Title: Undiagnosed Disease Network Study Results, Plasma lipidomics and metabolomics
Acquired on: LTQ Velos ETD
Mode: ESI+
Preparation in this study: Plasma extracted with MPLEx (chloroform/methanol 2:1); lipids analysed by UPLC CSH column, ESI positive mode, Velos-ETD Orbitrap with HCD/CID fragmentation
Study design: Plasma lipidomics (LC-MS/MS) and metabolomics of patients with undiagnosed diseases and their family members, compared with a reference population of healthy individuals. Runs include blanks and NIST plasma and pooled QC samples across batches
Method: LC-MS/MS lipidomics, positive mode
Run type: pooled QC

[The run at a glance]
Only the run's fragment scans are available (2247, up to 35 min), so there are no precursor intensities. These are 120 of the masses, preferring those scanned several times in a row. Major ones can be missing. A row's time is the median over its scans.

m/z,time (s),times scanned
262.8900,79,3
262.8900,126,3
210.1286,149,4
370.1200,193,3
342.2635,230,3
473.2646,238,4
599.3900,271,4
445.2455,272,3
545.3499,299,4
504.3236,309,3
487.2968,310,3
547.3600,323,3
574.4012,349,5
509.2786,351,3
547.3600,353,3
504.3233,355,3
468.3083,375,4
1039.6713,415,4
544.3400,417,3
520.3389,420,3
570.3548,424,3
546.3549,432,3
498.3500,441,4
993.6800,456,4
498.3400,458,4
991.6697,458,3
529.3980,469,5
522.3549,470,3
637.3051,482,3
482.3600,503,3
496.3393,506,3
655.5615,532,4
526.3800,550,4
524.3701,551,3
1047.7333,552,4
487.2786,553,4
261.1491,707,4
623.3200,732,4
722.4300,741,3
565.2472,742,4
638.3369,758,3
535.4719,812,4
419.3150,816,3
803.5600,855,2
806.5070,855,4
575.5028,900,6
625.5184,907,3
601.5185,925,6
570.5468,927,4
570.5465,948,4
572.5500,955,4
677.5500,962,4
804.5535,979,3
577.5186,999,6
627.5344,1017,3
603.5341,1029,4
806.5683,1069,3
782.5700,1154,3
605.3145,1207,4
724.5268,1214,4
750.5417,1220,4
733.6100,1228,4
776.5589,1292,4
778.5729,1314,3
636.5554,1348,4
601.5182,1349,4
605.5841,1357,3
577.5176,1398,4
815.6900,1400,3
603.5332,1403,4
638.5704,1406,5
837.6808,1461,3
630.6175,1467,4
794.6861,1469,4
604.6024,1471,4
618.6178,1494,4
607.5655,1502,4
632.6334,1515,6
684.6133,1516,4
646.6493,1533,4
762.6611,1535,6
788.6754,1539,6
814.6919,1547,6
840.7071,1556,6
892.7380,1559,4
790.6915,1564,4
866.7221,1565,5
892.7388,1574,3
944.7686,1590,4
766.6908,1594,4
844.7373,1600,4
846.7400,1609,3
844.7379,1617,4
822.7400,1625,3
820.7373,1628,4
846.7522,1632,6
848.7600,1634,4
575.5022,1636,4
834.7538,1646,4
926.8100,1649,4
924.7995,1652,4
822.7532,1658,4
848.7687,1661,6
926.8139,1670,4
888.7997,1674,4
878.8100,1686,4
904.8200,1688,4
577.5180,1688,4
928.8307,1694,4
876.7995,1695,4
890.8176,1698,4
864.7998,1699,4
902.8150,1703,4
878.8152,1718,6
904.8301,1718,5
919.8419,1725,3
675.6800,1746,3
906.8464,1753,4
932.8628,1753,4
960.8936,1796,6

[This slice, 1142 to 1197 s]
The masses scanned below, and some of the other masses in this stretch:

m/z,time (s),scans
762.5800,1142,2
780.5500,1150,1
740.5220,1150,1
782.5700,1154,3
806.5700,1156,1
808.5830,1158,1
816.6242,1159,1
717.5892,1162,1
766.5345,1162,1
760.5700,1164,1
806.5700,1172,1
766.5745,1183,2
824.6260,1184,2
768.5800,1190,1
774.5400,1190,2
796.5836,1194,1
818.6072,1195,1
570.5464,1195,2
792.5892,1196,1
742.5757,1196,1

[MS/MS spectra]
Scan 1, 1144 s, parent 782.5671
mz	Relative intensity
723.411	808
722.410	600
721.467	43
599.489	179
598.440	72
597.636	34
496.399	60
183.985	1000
Ion formula probably C44H81NO8P+. This scan alone may not settle the call. Some main peaks are unassigned, so the spectrum may be mixed.

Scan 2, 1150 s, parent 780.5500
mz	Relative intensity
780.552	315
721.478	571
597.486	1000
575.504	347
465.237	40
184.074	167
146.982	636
Ion C42H80NNaO8P+, likely [M+Na]+ of C42H80NO8P; structure open. Class: Glycerophospholipids.
Assigned peaks:
  146.982 = C2H5NaO4P+
  575.504 = C37H67O4+
  721.478 = C39H71NaO8P+ (loss of C3H9N)
  780.552 = C42H80NNaO8P+ precursor

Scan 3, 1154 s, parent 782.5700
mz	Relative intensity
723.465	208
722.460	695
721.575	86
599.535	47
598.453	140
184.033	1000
Ion formula probably C44H81NO8P+. This scan alone may not settle the call.

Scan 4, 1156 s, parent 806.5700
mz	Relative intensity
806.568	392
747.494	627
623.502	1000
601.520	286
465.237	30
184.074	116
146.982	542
Likely the lipid PC 36:3 (C44H82NO8P, [M+Na]+).
Assigned peaks:
  146.982 = C2H5NaO4P+
  601.520 = C39H69O4+
  747.494 = C41H73NaO8P+ (loss of C3H9N)
  806.568 = C44H82NNaO8P+ precursor

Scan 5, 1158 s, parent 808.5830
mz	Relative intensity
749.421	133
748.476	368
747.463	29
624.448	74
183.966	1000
Ion formula probably C46H83NO8P+.

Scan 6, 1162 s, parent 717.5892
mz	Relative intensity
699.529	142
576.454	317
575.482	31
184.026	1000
Ion formula probably C40H82N2O6P+. This scan alone may not settle the call.

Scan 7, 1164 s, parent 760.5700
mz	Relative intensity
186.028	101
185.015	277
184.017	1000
Ion formula probably C45H78NO8+. This scan alone may not settle the call.

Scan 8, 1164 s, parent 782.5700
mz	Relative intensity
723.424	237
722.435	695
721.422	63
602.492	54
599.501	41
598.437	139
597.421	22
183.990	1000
Ion formula probably C44H81NO8P+. Some main peaks are unassigned, so the spectrum may be mixed.

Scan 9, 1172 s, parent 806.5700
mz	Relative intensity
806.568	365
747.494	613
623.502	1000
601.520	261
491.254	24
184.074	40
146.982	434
Likely the lipid PC 36:3 (C44H82NO8P, [M+Na]+).
Assigned peaks:
  146.982 = C2H5NaO4P+
  601.520 = C39H69O4+
  747.494 = C41H73NaO8P+ (loss of C3H9N)
  806.568 = C44H82NNaO8P+ precursor

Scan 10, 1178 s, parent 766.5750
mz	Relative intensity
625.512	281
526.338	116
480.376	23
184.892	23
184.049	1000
Ion formula probably C44H81NO7P+. This scan alone may not settle the call.

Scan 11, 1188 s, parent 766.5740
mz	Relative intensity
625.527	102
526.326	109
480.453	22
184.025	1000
Composition C44H81NO7P+; not identified further.

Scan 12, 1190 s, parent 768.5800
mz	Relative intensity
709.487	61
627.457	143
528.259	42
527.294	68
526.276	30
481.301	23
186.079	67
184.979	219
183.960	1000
Ion formula probably C44H81NO7P+. What was isolated is the M+2 isotope of that ion.

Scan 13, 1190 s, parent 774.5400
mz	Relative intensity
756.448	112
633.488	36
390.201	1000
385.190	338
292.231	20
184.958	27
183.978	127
Composition C45H77NO7P+; not identified further. This scan alone may not settle the call.

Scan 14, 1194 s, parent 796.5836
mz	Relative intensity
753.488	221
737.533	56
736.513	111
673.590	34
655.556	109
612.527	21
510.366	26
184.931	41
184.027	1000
Ion formula probably C45H83NO8P+. This scan alone may not settle the call.

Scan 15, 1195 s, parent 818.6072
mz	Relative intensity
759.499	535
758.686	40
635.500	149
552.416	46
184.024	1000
Ion formula probably C48H85NO7P+. This scan alone may not settle the call.

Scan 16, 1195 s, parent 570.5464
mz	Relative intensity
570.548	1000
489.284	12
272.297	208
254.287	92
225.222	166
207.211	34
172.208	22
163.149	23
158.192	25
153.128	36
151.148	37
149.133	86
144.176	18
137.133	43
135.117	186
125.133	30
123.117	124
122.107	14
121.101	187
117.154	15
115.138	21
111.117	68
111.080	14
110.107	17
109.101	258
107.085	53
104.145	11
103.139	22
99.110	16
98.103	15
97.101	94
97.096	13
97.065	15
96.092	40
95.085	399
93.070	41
Ion formula probably C35H72NO4+. This scan alone may not settle the call.
Assigned peaks:
  93.070 = C7H9+
  95.085 = C7H11+
  97.101 = C7H13+
  107.085 = C8H11+
  109.101 = C8H13+
  111.117 = C8H15+
  121.101 = C9H13+
  123.117 = C9H15+
  125.133 = C9H17+
  135.117 = C10H15+
  137.133 = C10H17+
  149.133 = C11H17+
  151.148 = C11H19+
  153.128 = C10H17O+
  163.149 = C12H19+
  207.211 = C15H27+
  225.222 = C15H29O+
  570.548 = C35H72NO4+ precursor

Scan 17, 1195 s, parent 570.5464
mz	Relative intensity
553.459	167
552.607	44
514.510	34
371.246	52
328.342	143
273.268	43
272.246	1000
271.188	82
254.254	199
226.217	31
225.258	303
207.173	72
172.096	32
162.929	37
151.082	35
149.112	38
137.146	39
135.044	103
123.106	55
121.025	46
Ion formula probably C35H72NO4+. This scan alone may not settle the call. Some main peaks are unassigned, so the spectrum may be mixed.

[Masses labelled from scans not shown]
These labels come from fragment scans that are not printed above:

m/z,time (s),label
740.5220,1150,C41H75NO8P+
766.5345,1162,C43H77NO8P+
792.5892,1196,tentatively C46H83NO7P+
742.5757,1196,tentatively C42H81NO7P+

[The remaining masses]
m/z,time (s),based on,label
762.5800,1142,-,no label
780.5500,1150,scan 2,probably C42H80NO8P [M+Na]+
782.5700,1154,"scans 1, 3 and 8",tentatively C44H81NO8P+ (the spectrum may be mixed)
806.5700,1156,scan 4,"likely PC 36:3, C44H82NO8P [M+Na]+"
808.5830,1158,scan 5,tentatively C46H83NO8P+
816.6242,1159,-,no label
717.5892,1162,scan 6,tentatively C40H82N2O6P+
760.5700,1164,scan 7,tentatively C45H78NO8+
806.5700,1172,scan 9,"likely PC 36:3, C44H82NO8P [M+Na]+"
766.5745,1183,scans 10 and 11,tentatively C44H81NO7P+
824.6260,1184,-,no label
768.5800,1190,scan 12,perhaps an isotope peak of C44H81NO7P+
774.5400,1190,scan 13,probably C45H77NO7P+
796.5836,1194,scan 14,tentatively C45H83NO8P+
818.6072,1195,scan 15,tentatively C48H85NO7P+
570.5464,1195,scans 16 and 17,tentatively C35H72NO4+